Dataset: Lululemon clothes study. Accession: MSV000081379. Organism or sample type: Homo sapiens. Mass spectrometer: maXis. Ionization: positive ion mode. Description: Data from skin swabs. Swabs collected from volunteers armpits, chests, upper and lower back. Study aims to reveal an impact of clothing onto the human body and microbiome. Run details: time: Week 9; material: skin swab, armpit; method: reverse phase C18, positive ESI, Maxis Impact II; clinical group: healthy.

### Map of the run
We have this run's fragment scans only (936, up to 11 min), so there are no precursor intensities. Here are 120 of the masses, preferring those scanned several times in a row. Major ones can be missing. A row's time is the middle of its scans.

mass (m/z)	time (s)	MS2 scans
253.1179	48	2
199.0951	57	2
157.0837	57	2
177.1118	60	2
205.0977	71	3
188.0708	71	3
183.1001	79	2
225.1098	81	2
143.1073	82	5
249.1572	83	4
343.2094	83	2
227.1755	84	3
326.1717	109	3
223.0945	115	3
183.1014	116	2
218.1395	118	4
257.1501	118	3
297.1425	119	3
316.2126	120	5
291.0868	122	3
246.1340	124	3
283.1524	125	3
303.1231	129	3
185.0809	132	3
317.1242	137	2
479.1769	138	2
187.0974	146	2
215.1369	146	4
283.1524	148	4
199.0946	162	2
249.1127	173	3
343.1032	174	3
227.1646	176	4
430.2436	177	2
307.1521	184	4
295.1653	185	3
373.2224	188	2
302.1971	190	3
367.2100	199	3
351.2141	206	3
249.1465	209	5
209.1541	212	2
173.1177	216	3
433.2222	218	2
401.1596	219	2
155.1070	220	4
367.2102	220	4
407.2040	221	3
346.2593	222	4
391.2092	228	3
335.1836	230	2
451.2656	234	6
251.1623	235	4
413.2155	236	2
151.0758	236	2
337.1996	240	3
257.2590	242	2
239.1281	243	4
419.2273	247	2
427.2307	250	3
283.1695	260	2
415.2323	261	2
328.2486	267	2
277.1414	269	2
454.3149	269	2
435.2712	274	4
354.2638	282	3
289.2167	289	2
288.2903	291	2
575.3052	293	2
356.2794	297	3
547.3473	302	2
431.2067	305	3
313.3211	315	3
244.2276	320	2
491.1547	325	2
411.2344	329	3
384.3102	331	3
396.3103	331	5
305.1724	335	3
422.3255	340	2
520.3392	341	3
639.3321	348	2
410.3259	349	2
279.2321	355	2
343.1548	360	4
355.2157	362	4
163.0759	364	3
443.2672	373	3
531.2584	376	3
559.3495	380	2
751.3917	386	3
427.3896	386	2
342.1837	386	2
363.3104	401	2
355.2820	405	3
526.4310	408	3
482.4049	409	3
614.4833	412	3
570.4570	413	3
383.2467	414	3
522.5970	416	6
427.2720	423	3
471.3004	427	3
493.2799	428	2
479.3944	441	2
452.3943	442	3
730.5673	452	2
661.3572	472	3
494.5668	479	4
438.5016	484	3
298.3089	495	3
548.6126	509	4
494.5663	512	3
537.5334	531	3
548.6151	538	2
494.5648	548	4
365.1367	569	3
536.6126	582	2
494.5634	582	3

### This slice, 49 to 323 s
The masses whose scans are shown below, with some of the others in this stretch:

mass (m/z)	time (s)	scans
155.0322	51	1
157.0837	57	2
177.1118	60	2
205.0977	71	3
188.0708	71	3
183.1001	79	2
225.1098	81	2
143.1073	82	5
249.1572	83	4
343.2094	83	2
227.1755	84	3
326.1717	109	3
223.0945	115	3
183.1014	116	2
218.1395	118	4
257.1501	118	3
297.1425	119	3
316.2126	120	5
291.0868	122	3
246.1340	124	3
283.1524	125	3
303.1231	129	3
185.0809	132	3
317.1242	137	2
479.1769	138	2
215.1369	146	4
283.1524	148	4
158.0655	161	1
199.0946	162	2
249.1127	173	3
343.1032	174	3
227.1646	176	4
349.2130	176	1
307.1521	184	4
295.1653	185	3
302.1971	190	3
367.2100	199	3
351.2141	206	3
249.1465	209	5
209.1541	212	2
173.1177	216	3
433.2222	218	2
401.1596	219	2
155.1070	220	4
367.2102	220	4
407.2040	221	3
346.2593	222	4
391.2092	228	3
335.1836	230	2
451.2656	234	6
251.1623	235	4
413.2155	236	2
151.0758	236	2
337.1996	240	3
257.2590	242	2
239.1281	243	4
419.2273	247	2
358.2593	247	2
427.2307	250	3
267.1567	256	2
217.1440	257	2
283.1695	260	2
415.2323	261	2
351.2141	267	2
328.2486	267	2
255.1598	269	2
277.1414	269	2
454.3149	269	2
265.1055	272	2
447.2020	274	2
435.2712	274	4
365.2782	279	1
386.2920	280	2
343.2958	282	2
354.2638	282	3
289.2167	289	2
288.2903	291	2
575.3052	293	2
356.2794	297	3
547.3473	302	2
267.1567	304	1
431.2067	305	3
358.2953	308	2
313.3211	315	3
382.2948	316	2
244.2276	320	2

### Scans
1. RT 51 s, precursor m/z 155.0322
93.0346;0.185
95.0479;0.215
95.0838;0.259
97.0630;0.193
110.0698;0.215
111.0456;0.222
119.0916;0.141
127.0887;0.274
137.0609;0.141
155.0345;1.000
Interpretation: Composition C7H7O4+; not identified further. A better scan would help confirm this.

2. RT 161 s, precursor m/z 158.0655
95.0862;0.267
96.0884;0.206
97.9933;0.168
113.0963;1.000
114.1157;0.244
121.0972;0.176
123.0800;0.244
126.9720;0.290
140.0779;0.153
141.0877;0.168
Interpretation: By mass alone: 95.0862 C7H11+.

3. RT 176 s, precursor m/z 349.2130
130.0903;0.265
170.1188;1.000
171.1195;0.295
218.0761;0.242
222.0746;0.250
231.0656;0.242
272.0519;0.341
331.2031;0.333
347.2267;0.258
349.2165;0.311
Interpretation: Losses from the precursor: H2O to 331.2031.

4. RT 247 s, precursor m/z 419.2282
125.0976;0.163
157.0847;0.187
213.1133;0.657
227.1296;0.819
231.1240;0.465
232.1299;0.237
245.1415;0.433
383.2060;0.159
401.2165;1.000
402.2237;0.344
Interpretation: Best ion formula, uncertain: C20H35O9+.
Fragment ions:
401.2165 = C20H33O8+ (loss of H2O)
383.2060 = C20H31O7+ (loss of 2 H2O)
231.1240 = C11H19O5+ (loss of C9H16O4)
227.1296 = C12H19O4+ (loss of C8H16O5)
213.1133 = C11H17O4+
157.0847 = C8H13O3+
125.0976 = C8H13O+

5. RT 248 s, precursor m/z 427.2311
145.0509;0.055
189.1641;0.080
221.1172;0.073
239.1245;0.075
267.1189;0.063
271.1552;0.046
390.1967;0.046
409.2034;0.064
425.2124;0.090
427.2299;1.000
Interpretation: Best ion formula, uncertain: C20H36NaO8+. Another ion of the same compound would help confirm this.

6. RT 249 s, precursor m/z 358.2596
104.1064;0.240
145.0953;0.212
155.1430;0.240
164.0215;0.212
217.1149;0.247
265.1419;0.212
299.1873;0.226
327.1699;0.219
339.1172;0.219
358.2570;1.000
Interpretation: Composition C19H36NO5+; not identified further. A better scan would help confirm this. Much of the strong signal is not assigned to this ion.

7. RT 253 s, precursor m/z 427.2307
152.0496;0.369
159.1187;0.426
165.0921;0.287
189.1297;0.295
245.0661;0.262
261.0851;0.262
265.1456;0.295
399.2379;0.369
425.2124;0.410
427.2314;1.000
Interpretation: Best ion formula, uncertain: C21H34F2NaO5+. Another ion of the same compound would help confirm this.

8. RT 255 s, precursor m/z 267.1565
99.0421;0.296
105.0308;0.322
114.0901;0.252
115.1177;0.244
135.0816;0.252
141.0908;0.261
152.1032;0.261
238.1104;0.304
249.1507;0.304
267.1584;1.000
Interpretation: Best ion formula, uncertain: C15H23O4+. A better scan would help confirm this.

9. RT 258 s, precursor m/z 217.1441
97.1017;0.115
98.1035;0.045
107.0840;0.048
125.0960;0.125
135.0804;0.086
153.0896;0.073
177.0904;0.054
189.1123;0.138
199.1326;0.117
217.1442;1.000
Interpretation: C11H21O4+; most likely C11H20O4 as [M+H]+. No structure assigned. (p = 0.79).
Structure candidates for C11H20O4 [M+H]+, most likely first:
0.38 azelaic acid monoethyl ester, CCOC(=O)CCCCCCCC(=O)O
0.62 not listed
Fragment ions:
217.1442 = precursor
199.1326 = C11H19O3+ (loss of H2O)
189.1123 = C9H17O4+ (loss of C2H4)
153.0896 = C9H13O2+
135.0804 = C9H11O+
125.0960 = C8H13O+ (loss of C3H8O3)
107.0840 = C8H11+
97.1017 = C7H13+ (loss of C4H8O4)

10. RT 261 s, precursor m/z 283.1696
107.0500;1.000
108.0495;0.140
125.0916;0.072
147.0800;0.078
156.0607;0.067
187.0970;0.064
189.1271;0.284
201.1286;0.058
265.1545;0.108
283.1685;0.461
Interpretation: C19H23O2+; most likely C19H22O2 as [M+H]+. No structure assigned. (p = 0.77).
Fragment ions:
283.1685 = precursor
201.1286 = C14H17O+ (loss of C5H6O)
189.1271 = C13H17O+ (loss of C6H6O)
147.0800 = C10H11O+ (loss of C9H12O)
107.0500 = C7H7O+ (loss of C12H16O)

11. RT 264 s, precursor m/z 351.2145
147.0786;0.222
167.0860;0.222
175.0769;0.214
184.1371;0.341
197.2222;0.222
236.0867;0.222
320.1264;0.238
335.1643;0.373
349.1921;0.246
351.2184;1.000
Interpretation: Best ion formula, uncertain: C20H31O5+. A better scan would help confirm this. Much of the strong signal is not assigned to this ion.

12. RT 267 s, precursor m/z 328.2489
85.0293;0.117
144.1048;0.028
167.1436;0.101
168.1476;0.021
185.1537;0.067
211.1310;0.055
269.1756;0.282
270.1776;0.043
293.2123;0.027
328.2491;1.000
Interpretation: Best ion formula, uncertain: C18H34NO4+. (p = 0.81). Likely class: Fatty Acyls.
Fragment ions:
328.2491 = precursor
293.2123 = C18H29O3+ (loss of H2O + NH3)
269.1756 = C15H25O4+ (loss of C3H9N)
211.1310 = C12H19O3+ (loss of C6H15NO)
185.1537 = C11H21O2+ (loss of C7H13NO2)
167.1436 = C11H19O+ (loss of C7H15NO3)
85.0293 = C4H5O2+

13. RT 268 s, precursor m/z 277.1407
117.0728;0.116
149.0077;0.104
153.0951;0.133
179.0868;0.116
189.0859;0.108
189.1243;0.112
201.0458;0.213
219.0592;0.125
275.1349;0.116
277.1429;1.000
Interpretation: Best ion formula, uncertain: C14H22NaO4+. Another ion of the same compound would help confirm this.

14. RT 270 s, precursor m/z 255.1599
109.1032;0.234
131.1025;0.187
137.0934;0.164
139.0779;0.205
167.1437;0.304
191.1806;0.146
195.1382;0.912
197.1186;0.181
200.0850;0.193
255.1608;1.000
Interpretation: Best ion formula, uncertain: C14H23O4+. A better scan would help confirm this.

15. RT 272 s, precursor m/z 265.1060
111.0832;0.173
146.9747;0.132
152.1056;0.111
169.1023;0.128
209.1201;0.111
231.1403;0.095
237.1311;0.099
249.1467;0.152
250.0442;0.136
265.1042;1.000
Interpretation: Best ion formula, uncertain: C12H18NaO5+. Another ion of the same compound would help confirm this.

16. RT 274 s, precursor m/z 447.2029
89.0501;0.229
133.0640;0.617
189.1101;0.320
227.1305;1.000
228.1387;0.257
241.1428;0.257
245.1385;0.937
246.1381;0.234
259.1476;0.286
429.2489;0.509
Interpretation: Best ion formula, uncertain: C24H31O8+. A better scan would help confirm this.

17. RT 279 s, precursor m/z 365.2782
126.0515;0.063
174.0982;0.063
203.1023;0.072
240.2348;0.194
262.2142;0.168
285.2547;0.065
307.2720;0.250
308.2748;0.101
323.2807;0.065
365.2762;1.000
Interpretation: [M+Na]+ of C19H38N2O3: Lauramidopropyl betaine, CCCCCCCCCCCC(=O)NCCC[N+](C)(C)CC(=O)[O-], or an isomer much like it.

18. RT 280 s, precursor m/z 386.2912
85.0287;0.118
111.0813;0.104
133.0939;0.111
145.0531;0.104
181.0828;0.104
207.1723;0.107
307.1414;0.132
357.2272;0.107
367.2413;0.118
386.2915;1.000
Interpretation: Best ion formula, uncertain: C21H40NO5+. Another ion of the same compound would help confirm this.

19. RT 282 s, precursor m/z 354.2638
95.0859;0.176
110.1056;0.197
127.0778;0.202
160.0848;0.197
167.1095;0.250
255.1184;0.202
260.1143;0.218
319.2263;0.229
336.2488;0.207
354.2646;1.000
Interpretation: Best ion formula, uncertain: C20H36NO4+. A better scan would help confirm this. Much of the strong signal is not assigned to this ion.

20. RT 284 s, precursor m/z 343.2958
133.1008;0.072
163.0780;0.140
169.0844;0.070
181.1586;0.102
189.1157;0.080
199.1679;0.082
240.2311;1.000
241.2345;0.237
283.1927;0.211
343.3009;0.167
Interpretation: Elutes with scan 17, and together they fit one molecule, C19H38N2O3, as [M+Na]+ there and [M+H]+ here. The ion is then C19H39N2O3+.
Fragment ions:
240.2311 = C15H30NO+ (loss of C4H9NO2)
199.1679 = C12H23O2+ (loss of C7H16N2O)
181.1586 = C12H21O+ (loss of C7H18N2O2)
169.0844 = C9H13O3+
133.1008 = C10H13+

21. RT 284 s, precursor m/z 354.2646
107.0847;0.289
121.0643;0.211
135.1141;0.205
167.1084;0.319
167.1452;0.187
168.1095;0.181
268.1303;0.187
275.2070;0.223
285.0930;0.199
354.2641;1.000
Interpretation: Best ion formula, uncertain: C20H36NO4+.

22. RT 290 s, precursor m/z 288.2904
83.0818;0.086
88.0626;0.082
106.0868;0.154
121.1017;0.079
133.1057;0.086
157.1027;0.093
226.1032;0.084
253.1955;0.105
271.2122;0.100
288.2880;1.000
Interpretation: Best ion formula, uncertain: C17H38NO2+.

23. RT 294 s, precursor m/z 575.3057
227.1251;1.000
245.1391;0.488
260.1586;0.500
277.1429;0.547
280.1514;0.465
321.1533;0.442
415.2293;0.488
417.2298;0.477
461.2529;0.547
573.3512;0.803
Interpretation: Composition C28H47O12+; not identified further. (p = 0.95). Likely class: Glycerolipids. A better scan would help confirm this.
Fragment ions:
461.2529 = C26H37O7+
417.2298 = C17H37O11+ (loss of C11H10O)
415.2293 = C21H35O8+ (loss of C7H12O4)
321.1533 = C14H25O8+
277.1429 = C16H21O4+
245.1391 = C12H21O5+

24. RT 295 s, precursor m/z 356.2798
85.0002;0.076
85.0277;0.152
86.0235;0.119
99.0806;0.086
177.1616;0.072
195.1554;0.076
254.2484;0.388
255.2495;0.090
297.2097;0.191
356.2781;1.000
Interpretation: Best ion formula, uncertain: C20H38NO4+.

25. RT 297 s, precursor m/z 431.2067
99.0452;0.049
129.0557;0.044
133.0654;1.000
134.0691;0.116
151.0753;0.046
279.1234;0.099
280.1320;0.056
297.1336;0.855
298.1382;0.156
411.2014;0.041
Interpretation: Best ion formula, uncertain: C24H31O7+. (p = 0.67).
Fragment ions:
297.1336 = C15H21O6+ (loss of C9H10O)
279.1234 = C15H19O5+ (loss of C9H12O2)
151.0753 = C9H11O2+
133.0654 = C9H9O+
129.0557 = C6H9O3+
99.0452 = C5H7O2+

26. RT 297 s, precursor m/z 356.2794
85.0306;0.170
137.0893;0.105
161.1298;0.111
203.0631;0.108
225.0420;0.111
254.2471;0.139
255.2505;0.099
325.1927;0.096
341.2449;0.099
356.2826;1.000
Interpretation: Best ion formula, uncertain: C20H38NO4+.

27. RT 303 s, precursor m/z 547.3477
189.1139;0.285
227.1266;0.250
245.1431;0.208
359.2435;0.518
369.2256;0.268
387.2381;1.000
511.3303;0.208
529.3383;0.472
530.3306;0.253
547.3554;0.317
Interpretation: Best ion formula, uncertain: C28H51O10+.
Fragment ions:
529.3383 = C28H49O9+ (loss of H2O)
511.3303 = C28H47O8+ (loss of 2 H2O)
387.2381 = C20H35O7+ (loss of C8H16O3)
369.2256 = C20H33O6+ (loss of C8H18O4)
359.2435 = C19H35O6+ (loss of C9H16O4)
227.1266 = C12H19O4+
189.1139 = C9H17O4+

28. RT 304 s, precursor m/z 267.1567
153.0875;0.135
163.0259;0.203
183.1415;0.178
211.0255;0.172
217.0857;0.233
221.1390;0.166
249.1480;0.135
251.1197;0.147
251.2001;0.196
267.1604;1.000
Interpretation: Best ion formula, uncertain: C15H23O4+. A better scan would help confirm this. Much of the strong signal is not assigned to this ion.

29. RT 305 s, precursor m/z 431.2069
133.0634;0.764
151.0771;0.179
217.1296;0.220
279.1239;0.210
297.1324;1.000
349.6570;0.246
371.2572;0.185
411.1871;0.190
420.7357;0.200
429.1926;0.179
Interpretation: Best ion formula, uncertain: C24H31O7+. A better scan would help confirm this. (p = 0.80).
Fragment ions:
297.1324 = C15H21O6+ (loss of C9H10O)
279.1239 = C15H19O5+ (loss of C9H12O2)
151.0771 = C9H11O2+
133.0634 = C9H9O+

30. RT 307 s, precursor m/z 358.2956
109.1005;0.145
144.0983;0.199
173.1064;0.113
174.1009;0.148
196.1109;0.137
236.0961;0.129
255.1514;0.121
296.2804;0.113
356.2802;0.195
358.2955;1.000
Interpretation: Best ion formula, uncertain: C20H40NO4+. A better scan would help confirm this.

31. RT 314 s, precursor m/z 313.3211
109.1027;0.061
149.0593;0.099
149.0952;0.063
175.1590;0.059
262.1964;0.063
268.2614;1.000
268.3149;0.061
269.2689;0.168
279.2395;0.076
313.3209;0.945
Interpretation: C19H41N2O+; most likely C19H40N2O as [M+H]+. No structure assigned. (p = 0.79).
Fragment ions:
313.3209 = precursor
268.2614 = C17H34NO+ (loss of C2H7N)
109.1027 = C8H13+

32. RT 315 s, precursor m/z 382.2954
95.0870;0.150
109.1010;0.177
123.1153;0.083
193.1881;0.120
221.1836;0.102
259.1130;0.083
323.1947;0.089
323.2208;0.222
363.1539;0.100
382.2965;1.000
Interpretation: Best ion formula, uncertain: C22H40NO4+.

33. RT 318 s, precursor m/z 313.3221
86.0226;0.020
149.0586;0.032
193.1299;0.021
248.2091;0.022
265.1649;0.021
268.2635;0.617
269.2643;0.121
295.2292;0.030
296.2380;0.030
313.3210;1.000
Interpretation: C19H41N2O+; most likely C19H40N2O as [M+H]+. No structure assigned. A better scan would help confirm this. (p = 0.78).
Fragment ions:
313.3210 = precursor
268.2635 = C17H34NO+ (loss of C2H7N)

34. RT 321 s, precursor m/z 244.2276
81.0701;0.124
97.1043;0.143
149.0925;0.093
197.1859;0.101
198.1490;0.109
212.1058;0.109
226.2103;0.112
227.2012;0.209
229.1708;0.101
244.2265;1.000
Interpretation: Best ion formula, uncertain: C14H30NO2+.

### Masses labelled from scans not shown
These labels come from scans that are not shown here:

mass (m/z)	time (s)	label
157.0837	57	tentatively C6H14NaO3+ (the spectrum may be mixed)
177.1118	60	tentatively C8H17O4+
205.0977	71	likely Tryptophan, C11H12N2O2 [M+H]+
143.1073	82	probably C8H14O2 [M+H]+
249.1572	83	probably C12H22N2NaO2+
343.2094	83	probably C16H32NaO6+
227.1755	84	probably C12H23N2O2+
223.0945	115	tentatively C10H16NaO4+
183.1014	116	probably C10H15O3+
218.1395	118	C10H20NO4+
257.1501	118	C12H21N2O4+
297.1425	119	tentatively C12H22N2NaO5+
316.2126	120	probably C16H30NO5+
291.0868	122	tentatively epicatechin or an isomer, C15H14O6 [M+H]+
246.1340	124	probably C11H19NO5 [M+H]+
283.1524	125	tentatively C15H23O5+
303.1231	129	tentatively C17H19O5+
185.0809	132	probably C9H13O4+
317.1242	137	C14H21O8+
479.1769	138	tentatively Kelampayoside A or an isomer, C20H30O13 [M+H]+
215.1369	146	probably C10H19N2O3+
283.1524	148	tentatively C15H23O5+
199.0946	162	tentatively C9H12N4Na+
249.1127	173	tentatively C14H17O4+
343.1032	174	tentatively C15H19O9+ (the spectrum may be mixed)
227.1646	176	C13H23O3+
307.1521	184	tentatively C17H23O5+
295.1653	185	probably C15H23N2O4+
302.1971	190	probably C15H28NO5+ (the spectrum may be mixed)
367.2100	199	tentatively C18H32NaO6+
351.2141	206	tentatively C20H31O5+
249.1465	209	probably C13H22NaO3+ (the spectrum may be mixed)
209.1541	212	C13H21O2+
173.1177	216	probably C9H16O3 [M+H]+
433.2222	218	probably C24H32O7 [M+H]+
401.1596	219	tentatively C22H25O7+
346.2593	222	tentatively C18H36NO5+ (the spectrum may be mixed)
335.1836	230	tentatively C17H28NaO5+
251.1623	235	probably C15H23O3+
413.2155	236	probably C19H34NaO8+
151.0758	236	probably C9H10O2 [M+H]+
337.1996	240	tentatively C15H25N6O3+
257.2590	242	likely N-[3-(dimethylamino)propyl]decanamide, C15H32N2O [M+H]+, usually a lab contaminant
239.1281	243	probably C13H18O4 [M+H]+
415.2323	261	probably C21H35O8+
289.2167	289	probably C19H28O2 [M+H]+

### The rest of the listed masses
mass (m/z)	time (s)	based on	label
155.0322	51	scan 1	probably C7H7O4+
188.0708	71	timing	probably [M+H-NH3]+ of the molecule that gives 205.0977 (likely Tryptophan)
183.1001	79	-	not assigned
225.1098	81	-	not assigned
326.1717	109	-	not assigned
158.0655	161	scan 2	not assigned
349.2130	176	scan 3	not assigned
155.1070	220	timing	probably [M+H-H2O]+ of the molecule that gives 173.1177 (C9H16O3)
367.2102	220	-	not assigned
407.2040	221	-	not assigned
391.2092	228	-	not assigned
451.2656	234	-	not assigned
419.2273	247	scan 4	tentatively C20H35O9+
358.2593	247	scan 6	probably C19H36NO5+ (the spectrum may be mixed)
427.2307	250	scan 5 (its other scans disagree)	tentatively C20H36NaO8+
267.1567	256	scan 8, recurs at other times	tentatively C15H23O4+ (perhaps background, or a peak's tail)
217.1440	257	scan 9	probably C11H20O4 [M+H]+
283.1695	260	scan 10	probably C19H22O2 [M+H]+
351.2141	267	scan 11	tentatively C20H31O5+ (the spectrum may be mixed)
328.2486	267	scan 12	tentatively C18H34NO4+
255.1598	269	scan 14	tentatively C14H23O4+
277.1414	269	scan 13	tentatively C14H22NaO4+
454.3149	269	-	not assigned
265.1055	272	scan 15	tentatively C12H18NaO5+
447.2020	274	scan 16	tentatively C24H31O8+
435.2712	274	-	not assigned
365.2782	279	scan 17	likely Lauramidopropyl betaine or an isomer, C19H38N2O3 [M+Na]+, usually a lab contaminant
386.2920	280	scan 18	tentatively C21H40NO5+
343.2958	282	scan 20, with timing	probably [M+H]+ of the molecule that gives 365.2782 (likely Lauramidopropyl betaine or an isomer), usually a lab contaminant
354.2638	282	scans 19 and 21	tentatively C20H36NO4+ (the spectrum may be mixed)
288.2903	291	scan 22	tentatively C17H38NO2+
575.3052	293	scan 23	probably C28H47O12+
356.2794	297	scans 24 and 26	tentatively C20H38NO4+
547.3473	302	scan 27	tentatively C28H51O10+
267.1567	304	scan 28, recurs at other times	tentatively C15H23O4+ (the spectrum may be mixed) (perhaps background, or a peak's tail)
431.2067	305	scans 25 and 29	tentatively C24H31O7+
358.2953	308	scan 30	tentatively C20H40NO4+
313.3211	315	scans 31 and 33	probably C19H40N2O [M+H]+
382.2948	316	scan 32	tentatively C22H40NO4+
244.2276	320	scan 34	tentatively C14H30NO2+

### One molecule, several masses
- At 71 s, 2 masses probably come from one molecule, likely Tryptophan (C11H12N2O2): 205.0977 [M+H]+ and 188.0708 [M+H-NH3]+.
- At 216 s, 2 masses probably come from one molecule, C9H16O3: 173.1177 [M+H]+ and 155.1070 [M+H-H2O]+.
- At 279 s, 2 masses probably come from one molecule, likely Lauramidopropyl betaine or an isomer (C19H38N2O3), usually a lab contaminant: 365.2782 [M+Na]+ and 343.2958 [M+H]+.